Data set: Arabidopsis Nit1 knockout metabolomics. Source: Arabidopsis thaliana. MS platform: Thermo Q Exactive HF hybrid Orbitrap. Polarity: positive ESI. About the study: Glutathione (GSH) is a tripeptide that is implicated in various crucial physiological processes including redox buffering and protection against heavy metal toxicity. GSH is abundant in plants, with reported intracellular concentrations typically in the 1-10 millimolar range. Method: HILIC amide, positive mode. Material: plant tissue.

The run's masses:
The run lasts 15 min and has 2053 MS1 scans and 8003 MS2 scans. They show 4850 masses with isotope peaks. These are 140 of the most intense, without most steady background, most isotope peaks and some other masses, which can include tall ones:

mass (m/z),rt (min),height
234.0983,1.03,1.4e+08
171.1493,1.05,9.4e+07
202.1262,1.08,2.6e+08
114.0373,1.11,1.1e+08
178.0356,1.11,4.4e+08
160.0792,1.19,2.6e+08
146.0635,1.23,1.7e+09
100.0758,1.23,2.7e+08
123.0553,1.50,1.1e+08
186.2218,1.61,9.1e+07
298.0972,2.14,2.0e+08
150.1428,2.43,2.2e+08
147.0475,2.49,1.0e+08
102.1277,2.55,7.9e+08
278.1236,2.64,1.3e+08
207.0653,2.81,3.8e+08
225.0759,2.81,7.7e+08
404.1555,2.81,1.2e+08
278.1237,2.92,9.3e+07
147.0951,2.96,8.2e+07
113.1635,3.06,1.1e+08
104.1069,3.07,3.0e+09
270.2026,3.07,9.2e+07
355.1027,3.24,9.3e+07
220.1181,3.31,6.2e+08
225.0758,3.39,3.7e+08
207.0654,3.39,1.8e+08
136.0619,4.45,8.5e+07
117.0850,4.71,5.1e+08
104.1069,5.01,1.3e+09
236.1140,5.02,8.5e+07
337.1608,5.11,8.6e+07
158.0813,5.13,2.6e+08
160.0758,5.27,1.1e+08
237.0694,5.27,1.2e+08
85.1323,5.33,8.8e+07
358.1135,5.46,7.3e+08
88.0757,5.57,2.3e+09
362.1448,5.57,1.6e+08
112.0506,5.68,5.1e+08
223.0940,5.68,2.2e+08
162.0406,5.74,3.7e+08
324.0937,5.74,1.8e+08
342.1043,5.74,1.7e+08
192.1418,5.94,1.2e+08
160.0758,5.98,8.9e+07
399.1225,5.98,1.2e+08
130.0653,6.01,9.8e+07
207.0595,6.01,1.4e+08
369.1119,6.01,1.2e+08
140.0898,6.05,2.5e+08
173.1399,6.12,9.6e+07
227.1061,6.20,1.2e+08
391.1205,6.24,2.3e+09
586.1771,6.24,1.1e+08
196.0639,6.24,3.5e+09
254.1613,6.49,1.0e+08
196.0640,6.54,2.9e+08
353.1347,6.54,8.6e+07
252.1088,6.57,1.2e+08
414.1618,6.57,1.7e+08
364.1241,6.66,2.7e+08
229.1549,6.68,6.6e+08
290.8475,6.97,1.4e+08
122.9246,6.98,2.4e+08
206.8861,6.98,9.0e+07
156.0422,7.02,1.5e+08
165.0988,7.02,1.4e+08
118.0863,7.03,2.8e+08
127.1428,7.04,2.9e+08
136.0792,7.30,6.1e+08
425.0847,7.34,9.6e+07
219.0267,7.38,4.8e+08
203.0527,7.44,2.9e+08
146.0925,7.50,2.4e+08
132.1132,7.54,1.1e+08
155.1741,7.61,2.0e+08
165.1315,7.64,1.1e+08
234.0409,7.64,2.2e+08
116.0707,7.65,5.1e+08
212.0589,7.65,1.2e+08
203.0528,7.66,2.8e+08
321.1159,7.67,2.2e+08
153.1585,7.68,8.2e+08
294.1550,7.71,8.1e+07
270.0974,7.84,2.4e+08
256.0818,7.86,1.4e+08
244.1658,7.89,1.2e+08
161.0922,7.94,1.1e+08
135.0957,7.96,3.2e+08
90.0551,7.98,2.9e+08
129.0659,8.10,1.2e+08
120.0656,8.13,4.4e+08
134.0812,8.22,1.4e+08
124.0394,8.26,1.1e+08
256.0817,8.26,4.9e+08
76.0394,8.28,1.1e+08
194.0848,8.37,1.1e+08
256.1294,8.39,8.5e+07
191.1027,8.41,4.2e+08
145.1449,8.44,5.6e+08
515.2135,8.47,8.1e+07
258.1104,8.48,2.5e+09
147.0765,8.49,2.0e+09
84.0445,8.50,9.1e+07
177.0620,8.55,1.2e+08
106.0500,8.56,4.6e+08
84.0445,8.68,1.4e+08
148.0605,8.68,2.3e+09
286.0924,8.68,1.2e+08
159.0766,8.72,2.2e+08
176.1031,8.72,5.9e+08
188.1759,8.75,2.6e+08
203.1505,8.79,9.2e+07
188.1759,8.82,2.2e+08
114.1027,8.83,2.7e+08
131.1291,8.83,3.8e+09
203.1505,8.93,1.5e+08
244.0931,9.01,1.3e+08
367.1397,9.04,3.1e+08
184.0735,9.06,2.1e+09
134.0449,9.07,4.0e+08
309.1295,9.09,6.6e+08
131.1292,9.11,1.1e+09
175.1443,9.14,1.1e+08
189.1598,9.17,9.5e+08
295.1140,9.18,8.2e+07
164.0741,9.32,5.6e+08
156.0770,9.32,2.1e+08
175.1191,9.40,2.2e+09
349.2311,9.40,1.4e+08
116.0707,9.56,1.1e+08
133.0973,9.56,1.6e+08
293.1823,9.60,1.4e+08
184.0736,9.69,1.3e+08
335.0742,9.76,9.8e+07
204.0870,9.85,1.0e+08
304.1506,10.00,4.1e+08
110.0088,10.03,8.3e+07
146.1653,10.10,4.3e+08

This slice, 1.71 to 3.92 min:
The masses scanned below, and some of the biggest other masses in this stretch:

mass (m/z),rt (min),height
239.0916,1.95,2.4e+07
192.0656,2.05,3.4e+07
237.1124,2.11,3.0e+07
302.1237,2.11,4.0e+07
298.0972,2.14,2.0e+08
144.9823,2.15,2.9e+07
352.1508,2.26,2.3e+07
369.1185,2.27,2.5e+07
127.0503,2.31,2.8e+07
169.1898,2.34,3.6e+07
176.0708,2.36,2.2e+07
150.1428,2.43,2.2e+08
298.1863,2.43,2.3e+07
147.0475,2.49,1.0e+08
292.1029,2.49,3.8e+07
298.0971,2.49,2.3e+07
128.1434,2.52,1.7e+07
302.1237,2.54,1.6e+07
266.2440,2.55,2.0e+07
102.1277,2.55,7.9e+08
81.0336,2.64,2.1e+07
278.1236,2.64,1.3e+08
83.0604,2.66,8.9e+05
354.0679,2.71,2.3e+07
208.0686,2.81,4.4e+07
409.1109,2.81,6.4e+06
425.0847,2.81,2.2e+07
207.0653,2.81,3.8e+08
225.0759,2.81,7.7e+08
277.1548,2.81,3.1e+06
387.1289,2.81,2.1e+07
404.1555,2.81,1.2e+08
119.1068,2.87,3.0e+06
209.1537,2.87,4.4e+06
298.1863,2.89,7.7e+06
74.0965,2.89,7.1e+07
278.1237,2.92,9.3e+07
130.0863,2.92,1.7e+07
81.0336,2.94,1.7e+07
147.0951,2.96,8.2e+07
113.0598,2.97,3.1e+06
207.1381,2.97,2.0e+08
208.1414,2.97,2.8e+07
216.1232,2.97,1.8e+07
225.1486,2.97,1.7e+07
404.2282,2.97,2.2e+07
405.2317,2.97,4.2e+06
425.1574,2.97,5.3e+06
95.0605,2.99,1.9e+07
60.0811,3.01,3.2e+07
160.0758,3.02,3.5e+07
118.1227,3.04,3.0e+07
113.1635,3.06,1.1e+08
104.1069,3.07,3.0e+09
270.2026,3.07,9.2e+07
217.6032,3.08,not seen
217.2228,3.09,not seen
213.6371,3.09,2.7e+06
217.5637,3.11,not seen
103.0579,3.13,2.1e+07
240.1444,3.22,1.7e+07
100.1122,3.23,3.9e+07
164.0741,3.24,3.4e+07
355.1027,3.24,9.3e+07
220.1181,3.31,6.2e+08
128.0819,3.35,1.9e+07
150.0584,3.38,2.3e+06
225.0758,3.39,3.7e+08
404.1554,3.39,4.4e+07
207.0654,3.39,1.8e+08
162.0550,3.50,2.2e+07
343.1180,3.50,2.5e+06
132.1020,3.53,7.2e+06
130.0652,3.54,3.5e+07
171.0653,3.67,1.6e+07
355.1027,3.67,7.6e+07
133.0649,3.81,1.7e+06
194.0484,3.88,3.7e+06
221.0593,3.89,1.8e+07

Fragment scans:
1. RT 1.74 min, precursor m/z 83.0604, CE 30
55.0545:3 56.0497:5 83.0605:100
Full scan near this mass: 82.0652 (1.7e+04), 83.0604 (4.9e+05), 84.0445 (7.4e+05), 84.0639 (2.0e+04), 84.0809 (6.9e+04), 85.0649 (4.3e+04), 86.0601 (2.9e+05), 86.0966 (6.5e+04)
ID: Likely formula C4H6N2 ([M+H]+, ion C4H7N2+).
Candidates for C4H6N2 [M+H]+, with the chance of each:
- Fomepizole, Cc1cn[nH]c1 19%
- 4-methylimidazole, Cc1cnc[nH]1 5%
- N-methylpyrazole, Cn1cccn1 4%
- 5-methyl-1H-pyrazole, Cc1ccn[nH]1 3%
- 1-Methylimidazole, Cn1ccnc1 3%
- something else 66%
Annotated peaks:
- 56.0497 C3H6N+
- 83.0605 C4H7N2+ (precursor)

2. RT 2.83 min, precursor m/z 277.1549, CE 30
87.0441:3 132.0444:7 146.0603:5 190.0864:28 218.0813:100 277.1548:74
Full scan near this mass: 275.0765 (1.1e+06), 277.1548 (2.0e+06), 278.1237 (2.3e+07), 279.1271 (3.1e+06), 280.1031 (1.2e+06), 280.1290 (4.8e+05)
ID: Likely formula C15H21N2O3 ([M]+, ion C15H21N2O3+).
Candidates for C15H21N2O3 [M]+, with the chance of each:
- C[N+](C)(C)CCOC(=O)CC1C(=O)Nc2ccccc21 (in silico) 13%
- something else 87%
Annotated peaks:
- 132.0444 C8H6NO+
- 146.0603 C9H8NO+
- 190.0864 C11H12NO2+
- 218.0813 C12H12NO3+
- 277.1548 C15H21N2O3+ (precursor)

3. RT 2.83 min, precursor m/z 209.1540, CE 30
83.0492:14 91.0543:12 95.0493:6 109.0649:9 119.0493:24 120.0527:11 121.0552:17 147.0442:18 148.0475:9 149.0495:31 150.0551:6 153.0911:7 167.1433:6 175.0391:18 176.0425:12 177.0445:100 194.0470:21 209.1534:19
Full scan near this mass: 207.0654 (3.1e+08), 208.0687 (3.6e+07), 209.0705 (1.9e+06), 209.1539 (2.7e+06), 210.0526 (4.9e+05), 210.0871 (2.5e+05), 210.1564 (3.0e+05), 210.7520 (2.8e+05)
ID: Ion formula C13H21O2+; adduct and structure open. Another ion of the same compound would help confirm this. Much of the strong signal is not assigned to this ion.

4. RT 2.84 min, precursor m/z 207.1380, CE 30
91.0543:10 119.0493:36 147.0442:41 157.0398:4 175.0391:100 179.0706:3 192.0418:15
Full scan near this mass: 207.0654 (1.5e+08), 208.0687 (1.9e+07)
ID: Best ion formula, uncertain: C13H19O2+. Possibly formed in the source. Much of the strong signal is not assigned to this ion. The spectrum may be mixed.

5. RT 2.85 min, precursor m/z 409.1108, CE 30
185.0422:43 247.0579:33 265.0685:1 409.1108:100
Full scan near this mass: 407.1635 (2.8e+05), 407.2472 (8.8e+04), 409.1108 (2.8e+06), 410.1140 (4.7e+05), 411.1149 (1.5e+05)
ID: [M+Na]+ of C17H22O10; a weak lead is Sinapoylhexoside, COc1cc(C=CC(=O)OC2OC(CO)C(O)C(O)C2O)cc(OC)c1O or something close to it.
Candidates for C17H22O10 [M+Na]+, with the chance of each:
- Sinapoylhexoside, COc1cc(C=CC(=O)OC2OC(CO)C(O)C(O)C2O)cc(OC)c1O 13%
- Sinapic acid O-glucoside, COc1cc(C=CC(=O)O)cc(OC)c1OC1OC(CO)C(O)C(O)C1O 7%
- something else 80%
Annotated peaks:
- 185.0422 C6H10NaO5+
- 247.0579 C11H12NaO5+
- 409.1108 C17H22NaO10+ (precursor)

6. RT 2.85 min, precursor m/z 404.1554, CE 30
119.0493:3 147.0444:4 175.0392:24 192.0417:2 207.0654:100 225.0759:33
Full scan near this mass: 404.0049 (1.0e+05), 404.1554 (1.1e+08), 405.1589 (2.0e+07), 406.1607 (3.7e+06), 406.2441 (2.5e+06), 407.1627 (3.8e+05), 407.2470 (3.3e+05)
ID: Elutes with scan 5, and the two masses fit one molecule, C17H22O10, as [M+Na]+ there and [M+NH4]+ here. Going by this scan only: [M+NH4]+ of C17H22O10; a weak lead is Sinapic acid O-glucoside, COc1cc(C=CC(=O)O)cc(OC)c1OC1OC(CO)C(O)C(O)C1O or something close to it. Class: Organooxygen compounds.
Candidates for C17H22O10 [M+NH4]+, with the chance of each:
- Sinapic acid O-glucoside, COc1cc(C=CC(=O)O)cc(OC)c1OC1OC(CO)C(O)C(O)C1O 38%
- Sinapoylhexoside, COc1cc(C=CC(=O)OC2OC(CO)C(O)C(O)C2O)cc(OC)c1O 38%
- something else 24%
Annotated peaks:
- 147.0444 C9H7O2+
- 175.0392 C10H7O3+
- 207.0654 C11H11O4+
- 225.0759 C11H13O5+

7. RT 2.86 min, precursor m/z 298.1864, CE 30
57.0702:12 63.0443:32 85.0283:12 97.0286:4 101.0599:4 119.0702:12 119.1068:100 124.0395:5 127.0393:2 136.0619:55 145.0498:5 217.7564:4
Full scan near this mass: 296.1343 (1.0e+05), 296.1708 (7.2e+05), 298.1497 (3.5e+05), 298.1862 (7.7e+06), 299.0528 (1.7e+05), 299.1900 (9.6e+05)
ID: Likely formula C12H24O7 ([M+NH4]+, ion C12H28NO7+).
Candidates for C12H24O7 [M+NH4]+, with the chance of each:
- 2-(2-butoxyethoxy)-6-(hydroxymethyl)oxane-3,4,5-triol, CCCCOCCOC1OC(CO)C(O)C(O)C1O (in silico) 20%
- something else 80%
Annotated peaks:
- 57.0702 C4H9+
- 63.0443 C2H7O2+
- 85.0283 C4H5O2+
- 97.0286 C5H5O2+
- 119.0702 C5H11O3+
- 119.1068 C6H15O2+
- 145.0498 C6H9O4+

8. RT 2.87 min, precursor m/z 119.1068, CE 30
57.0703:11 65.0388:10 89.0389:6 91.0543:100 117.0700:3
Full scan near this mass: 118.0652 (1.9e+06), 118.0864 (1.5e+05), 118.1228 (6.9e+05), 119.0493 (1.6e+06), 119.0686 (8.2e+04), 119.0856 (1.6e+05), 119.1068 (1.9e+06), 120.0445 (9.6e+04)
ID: Appears at about the same time as scan 7, which has this ion among its fragments, so it may be a piece broken off in the ion source. Without that clue: Likely formula C6H14O2 ([M+H]+, ion C6H15O2+).

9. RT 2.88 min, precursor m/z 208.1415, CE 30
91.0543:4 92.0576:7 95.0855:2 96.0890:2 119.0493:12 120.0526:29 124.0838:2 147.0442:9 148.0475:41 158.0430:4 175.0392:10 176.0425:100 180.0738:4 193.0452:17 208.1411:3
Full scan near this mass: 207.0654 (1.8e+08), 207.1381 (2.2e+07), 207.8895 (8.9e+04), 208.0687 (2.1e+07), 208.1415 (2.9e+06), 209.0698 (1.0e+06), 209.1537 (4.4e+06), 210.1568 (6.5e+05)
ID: Best ion formula, uncertain: C13H19O2+. The selected precursor is its M+1 isotope peak. The spectrum may be mixed.

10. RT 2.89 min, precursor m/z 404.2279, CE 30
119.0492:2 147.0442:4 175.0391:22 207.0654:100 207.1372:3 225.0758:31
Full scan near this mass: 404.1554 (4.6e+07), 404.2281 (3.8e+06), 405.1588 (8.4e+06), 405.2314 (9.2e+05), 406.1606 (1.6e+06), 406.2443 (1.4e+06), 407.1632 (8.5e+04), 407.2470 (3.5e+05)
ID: Likely formula C19H30O8 ([M+NH4]+, ion C19H34NO8+). This scan alone may not settle the call. The spectrum may be mixed.
Annotated peaks:
- 175.0391 C10H7O3+
- 207.0654 C11H11O4+

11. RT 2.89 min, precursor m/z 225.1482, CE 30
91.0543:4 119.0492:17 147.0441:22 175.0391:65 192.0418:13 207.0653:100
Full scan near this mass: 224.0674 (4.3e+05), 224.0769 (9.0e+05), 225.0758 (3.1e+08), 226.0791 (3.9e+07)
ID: Best ion formula, uncertain: C13H21O3+. Another ion of the same compound would help confirm this. Much of the strong signal is not assigned to this ion. The spectrum may be mixed.

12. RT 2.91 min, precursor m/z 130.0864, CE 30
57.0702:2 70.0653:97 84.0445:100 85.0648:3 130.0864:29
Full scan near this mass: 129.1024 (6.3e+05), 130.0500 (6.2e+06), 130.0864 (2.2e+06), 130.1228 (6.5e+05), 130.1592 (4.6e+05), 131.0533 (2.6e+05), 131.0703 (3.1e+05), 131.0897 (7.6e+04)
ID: Likely formula C6H11NO2 ([M+H]+, ion C6H12NO2+). The spectrum may be mixed.
Annotated peaks:
- 70.0653 C4H8N+
- 84.0445 C4H6NO+
- 130.0864 C6H12NO2+ (precursor)

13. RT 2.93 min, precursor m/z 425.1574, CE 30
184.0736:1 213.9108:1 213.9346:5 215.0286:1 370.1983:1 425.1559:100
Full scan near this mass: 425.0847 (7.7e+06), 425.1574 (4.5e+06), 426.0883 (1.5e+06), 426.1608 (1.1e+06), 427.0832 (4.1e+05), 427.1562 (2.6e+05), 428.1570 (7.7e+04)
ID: Ion formula C22H26NaO7+; adduct and structure open. This scan alone may not settle the call. The spectrum may be mixed.

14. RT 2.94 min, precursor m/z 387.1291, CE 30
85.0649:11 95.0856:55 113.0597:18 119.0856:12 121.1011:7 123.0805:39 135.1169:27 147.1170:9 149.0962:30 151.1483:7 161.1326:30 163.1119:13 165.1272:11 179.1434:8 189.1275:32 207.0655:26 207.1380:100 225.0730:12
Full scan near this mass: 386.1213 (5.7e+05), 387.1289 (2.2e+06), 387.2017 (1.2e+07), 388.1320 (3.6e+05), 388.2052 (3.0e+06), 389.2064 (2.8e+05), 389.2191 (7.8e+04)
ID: Comes out with scan 5, and together they fit one molecule, C17H22O10, as [M+Na]+ there and [M+H]+ here. [M+H]+ of C17H22O10; a weak lead is Sinapoylhexoside, COc1cc(C=CC(=O)OC2OC(CO)C(O)C(O)C2O)cc(OC)c1O or something close to it. The spectrum may be mixed.
Annotated peaks:
- 85.0649 C5H9O+
- 95.0856 C7H11+
- 113.0597 C6H9O2+
- 119.0856 C9H11+
- 121.1011 C9H13+
- 123.0805 C8H11O+
- 135.1169 C10H15+
- 147.1170 C11H15+
- 149.0962 C10H13O+
- 151.1483 C11H19+
- 161.1326 C12H17+
- 163.1119 C11H15O+
- 165.1272 C11H17O+
- 179.1434 C12H19O+
- 189.1275 C13H17O+
- 207.0655 C11H11O4+
- 207.1380 C13H19O2+

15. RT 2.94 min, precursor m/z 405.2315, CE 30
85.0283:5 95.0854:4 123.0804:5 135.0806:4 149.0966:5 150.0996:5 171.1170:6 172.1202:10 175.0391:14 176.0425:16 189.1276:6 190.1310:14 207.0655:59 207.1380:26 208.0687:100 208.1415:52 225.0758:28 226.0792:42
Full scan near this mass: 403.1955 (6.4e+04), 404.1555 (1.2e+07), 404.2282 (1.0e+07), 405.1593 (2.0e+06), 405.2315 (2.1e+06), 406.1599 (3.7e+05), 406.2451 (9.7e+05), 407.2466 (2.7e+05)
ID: Ion formula C19H34NO8+; adduct and structure open. The selected precursor is its M+1 isotope peak.

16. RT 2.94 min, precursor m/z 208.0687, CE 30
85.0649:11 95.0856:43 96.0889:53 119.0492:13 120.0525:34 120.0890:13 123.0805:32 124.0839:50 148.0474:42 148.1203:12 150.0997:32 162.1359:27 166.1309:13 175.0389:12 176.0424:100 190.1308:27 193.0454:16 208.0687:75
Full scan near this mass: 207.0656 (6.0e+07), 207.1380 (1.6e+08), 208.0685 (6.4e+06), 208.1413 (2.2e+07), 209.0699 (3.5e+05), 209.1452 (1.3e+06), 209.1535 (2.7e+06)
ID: Ion formula C11H11O4+; adduct and structure open. The selected precursor is its M+1 isotope peak. The spectrum may be mixed.

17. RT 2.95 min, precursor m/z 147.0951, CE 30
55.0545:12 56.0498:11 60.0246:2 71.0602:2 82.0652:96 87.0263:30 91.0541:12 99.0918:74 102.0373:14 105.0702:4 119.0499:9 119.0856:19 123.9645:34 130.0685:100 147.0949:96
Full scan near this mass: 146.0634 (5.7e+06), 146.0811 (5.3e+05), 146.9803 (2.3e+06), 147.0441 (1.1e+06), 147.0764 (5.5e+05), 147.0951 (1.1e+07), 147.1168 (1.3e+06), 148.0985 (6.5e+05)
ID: Likely formula C6H14N2S ([M+H]+, ion C6H15N2S+).
Candidates for C6H14N2S [M+H]+, with the chance of each:
- 5-methylsulfanylpentanimidamide, CSCCCCC(=N)N 16%
- 4-methylsulfanylpiperidin-1-amine, CSC1CCN(N)CC1 4%
- something else 80%
Annotated peaks:
- 55.0545 C4H7+
- 56.0498 C3H6N+
- 82.0652 C5H8N+
- 87.0263 C4H7S+
- 99.0918 C5H11N2+
- 102.0373 C4H8NS+
- 130.0685 C6H12NS+
- 147.0949 C6H15N2S+ (precursor)

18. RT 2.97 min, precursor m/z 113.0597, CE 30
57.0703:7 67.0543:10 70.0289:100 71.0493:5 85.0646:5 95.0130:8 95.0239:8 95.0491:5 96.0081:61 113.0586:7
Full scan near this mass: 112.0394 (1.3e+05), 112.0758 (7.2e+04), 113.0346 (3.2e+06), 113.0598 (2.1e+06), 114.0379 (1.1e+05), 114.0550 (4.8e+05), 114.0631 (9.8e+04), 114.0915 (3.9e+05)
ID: Ion formula C6H9O2+; adduct and structure open. This scan alone may not settle the call. The spectrum may be mixed.

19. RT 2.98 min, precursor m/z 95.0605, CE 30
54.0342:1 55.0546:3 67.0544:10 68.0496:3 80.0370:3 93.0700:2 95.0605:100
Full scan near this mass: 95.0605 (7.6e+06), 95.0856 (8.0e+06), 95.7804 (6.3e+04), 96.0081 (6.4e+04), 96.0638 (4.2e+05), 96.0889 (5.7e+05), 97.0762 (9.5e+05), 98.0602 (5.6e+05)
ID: Likely formula C5H6N2 ([M+H]+, ion C5H7N2+). The spectrum may be mixed.

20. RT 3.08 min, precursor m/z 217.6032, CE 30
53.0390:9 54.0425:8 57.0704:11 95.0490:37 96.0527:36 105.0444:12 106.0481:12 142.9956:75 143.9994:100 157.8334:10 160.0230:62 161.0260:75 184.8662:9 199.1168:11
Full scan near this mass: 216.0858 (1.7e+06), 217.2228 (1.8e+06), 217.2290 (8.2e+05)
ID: Unassigned.

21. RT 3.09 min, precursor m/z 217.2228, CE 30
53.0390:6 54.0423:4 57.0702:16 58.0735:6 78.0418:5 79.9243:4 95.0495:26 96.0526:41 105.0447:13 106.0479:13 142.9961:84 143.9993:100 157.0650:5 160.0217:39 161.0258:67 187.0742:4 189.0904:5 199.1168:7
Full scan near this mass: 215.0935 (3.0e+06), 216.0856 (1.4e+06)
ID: No annotation.

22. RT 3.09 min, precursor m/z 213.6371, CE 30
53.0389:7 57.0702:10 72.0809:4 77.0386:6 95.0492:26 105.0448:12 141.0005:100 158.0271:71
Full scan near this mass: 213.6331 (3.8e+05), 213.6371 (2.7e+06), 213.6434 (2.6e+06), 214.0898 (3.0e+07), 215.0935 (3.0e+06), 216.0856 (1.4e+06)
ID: Not annotated. The spectrum may be mixed.

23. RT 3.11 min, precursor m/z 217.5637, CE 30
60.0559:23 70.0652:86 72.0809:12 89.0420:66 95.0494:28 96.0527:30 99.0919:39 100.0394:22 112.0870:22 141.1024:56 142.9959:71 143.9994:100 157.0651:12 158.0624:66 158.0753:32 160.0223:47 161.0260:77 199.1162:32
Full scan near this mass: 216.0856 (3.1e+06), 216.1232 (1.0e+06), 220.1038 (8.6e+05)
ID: Unassigned.

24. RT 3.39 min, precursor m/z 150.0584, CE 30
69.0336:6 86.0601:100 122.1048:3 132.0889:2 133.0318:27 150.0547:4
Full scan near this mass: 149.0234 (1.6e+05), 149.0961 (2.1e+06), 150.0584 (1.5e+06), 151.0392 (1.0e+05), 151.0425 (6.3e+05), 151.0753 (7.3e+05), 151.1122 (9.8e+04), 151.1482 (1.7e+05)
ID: Likely formula C5H11NO2S ([M+H]+, ion C5H12NO2S+).
Candidates for C5H11NO2S [M+H]+, with the chance of each:
- 4-methylsulfinylbutanamide, CS(=O)CCCC(N)=O 11%
- something else 89%
Annotated peaks:
- 69.0336 C4H5O+
- 86.0601 C4H8NO+
- 133.0318 C5H9O2S+

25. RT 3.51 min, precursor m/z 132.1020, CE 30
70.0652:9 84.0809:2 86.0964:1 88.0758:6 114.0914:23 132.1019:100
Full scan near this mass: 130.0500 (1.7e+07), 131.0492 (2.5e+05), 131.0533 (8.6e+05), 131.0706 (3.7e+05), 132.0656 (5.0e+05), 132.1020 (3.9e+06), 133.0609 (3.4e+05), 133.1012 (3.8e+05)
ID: Level 3: C6H13NO2 | [M+H]+ | 4-(2-Hydroxyethyl)morpholine or isomer | OCCN1CCOCC1.
Annotated peaks:
- 70.0652 C4H8N+
- 84.0809 C5H10N+
- 86.0964 C5H12N+
- 88.0758 C4H10NO+
- 114.0914 C6H12NO+
- 132.1019 C6H14NO2+ (precursor)

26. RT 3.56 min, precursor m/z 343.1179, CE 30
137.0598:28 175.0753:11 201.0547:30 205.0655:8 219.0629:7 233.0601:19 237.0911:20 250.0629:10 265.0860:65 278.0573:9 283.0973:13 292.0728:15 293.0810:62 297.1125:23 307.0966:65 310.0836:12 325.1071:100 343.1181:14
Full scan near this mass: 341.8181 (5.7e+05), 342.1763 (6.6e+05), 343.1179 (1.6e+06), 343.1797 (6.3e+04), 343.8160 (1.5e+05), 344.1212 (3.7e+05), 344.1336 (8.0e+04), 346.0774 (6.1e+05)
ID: Ion formula C19H19O6+; adduct and structure open.
Annotated peaks:
- 137.0598 C8H9O2+
- 175.0753 C11H11O2+
- 201.0547 C12H9O3+
- 205.0655 C15H9O+
- 233.0601 C16H9O2+
- 237.0911 C16H13O2+
- 250.0629 C16H10O3+•
- 265.0860 C17H13O3+
- 283.0973 C17H15O4+
- 292.0728 C18H12O4+•
- 293.0810 C18H13O4+
- 297.1125 C18H17O4+
- 307.0966 C19H15O4+
- 310.0836 C18H14O5+•
- 325.1071 C19H17O5+
- 343.1181 C19H19O6+ (precursor)

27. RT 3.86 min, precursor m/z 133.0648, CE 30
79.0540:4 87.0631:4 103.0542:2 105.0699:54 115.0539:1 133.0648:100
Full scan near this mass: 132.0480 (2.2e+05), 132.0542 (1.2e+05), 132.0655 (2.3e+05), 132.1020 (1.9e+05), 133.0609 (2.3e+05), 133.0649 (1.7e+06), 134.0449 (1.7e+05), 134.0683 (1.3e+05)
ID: Ion formula C9H9O+; adduct and structure open.
Annotated peaks:
- 79.0540 C6H7+
- 103.0542 C8H7+
- 105.0699 C8H9+
- 133.0648 C9H9O+ (precursor)

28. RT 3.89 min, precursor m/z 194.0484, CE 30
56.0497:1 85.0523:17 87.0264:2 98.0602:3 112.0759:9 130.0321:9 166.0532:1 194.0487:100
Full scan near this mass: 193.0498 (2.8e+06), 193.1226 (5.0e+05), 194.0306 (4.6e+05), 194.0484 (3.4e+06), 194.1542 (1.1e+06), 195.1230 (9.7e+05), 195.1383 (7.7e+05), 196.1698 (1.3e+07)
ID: Best ion formula, uncertain: C6H12NO4S+. Possibly formed in the source.
Annotated peaks:
- 56.0497 C3H6N+
- 87.0264 C4H7S+
- 98.0602 C5H8NO+
- 112.0759 C6H10NO+
- 130.0321 C5H8NOS+
- 166.0532 C5H12NO3S+
- 194.0487 C6H12NO4S+ (precursor)

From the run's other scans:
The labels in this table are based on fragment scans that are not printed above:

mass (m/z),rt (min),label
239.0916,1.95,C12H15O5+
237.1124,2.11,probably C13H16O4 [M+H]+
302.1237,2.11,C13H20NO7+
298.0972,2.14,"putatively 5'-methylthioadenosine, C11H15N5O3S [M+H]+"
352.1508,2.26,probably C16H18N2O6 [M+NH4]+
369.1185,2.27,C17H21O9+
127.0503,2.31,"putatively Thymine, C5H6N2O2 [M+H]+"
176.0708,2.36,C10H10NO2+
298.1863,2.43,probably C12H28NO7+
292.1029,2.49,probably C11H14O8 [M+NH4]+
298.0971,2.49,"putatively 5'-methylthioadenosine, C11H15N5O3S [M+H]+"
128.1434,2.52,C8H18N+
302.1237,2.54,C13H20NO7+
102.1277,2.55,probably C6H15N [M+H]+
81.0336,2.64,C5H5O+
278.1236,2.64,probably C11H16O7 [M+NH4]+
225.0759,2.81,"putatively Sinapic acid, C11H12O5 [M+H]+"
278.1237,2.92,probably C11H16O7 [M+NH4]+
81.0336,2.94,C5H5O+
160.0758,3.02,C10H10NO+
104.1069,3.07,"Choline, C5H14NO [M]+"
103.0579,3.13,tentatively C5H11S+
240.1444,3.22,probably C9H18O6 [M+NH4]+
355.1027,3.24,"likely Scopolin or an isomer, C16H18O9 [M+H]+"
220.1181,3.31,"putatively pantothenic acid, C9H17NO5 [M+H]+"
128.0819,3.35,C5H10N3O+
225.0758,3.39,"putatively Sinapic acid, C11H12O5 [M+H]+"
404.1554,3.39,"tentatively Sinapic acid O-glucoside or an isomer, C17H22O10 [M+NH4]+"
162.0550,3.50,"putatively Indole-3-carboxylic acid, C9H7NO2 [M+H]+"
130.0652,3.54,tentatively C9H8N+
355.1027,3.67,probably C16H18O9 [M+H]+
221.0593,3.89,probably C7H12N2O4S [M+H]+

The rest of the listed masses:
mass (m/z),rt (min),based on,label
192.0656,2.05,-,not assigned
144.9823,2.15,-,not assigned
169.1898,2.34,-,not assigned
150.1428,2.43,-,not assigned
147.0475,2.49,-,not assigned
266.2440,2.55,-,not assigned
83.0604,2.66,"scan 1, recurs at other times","probably C4H6N2 [M+H]+ (perhaps background, or a peak's tail)"
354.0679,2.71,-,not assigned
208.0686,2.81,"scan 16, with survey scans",probably an isotope peak of 207.0653
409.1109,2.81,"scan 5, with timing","tentatively Sinapoylhexoside or an isomer, C17H22O10 [M+Na]+, though it may just be [M+Na]+ of the molecule that gives 404.1555 (tentatively Sinapic acid O-glucoside or an isomer)"
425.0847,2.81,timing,probably [M+K]+ of the molecule that gives 404.1555 (tentatively Sinapic acid O-glucoside or an isomer)
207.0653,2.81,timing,probably [M+H-H2O]+ of the molecule that gives 225.0759 (putatively Sinapic acid)
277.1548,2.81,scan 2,probably C15H21N2O3 [M]+
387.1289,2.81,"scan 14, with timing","tentatively Sinapoylhexoside or an isomer, C17H22O10 [M+H]+ (the spectrum may be mixed), though it may just be [M+H]+ of the molecule that gives 404.1555 (tentatively Sinapic acid O-glucoside or an isomer)"
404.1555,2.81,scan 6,"tentatively Sinapic acid O-glucoside or an isomer, C17H22O10 [M+NH4]+"
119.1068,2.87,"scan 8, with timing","C6H15O2+, probably an in-source fragment of the molecule that gives 298.1863 (C12H24O7)"
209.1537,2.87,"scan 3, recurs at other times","probably C13H21O2+ (the spectrum may be mixed) (perhaps background, or a peak's tail)"
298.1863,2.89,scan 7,probably C12H24O7 [M+NH4]+
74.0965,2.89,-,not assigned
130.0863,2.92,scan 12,probably C6H11NO2 [M+H]+ (the spectrum may be mixed)
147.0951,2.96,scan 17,probably C6H14N2S [M+H]+
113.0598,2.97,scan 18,probably C6H9O2+ (the spectrum may be mixed)
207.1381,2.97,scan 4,tentatively C13H19O2+ (the spectrum may be mixed)
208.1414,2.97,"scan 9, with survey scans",probably an isotope peak of 207.1381
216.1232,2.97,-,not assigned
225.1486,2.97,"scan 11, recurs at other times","tentatively C13H21O3+ (the spectrum may be mixed) (perhaps background, or a peak's tail)"
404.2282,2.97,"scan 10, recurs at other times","probably C19H30O8 [M+NH4]+ (the spectrum may be mixed) (perhaps background, or a peak's tail)"
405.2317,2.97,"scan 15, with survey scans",probably an isotope peak of 404.2282
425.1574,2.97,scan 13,probably C22H26NaO7+ (the spectrum may be mixed)
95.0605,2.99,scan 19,probably C5H6N2 [M+H]+ (the spectrum may be mixed)
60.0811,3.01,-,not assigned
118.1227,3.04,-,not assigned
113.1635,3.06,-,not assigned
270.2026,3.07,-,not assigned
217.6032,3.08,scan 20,not assigned
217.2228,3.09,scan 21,not assigned
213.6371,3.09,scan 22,not assigned
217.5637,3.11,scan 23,not assigned
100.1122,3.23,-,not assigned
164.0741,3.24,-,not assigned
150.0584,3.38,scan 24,probably C5H11NO2S [M+H]+
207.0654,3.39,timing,probably [M+H-H2O]+ of the molecule that gives 225.0758 (putatively Sinapic acid)
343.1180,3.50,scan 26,C19H19O6+
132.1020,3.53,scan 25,"tentatively 4-(2-Hydroxyethyl)morpholine or an isomer, C6H13NO2 [M+H]+, usually a lab contaminant"
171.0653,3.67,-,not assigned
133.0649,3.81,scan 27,C9H9O+
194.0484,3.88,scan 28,tentatively C6H12NO4S+

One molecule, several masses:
- At 2.81 min, 2 masses probably come from one molecule, putatively Sinapic acid (C11H12O5): 225.0759 [M+H]+ and 207.0653 [M+H-H2O]+.
- At 2.81 min, 2 masses probably come from one molecule, tentatively Sinapic acid O-glucoside or an isomer (C17H22O10): 404.1555 [M+NH4]+ and 425.0847 [M+K]+.
- At 2.89 min, 2 masses probably come from one molecule, C12H24O7: 298.1863 [M+NH4]+ and 119.1068 fragment.
- At 3.39 min, 2 masses probably come from one molecule, putatively Sinapic acid (C11H12O5): 225.0758 [M+H]+ and 207.0654 [M+H-H2O]+.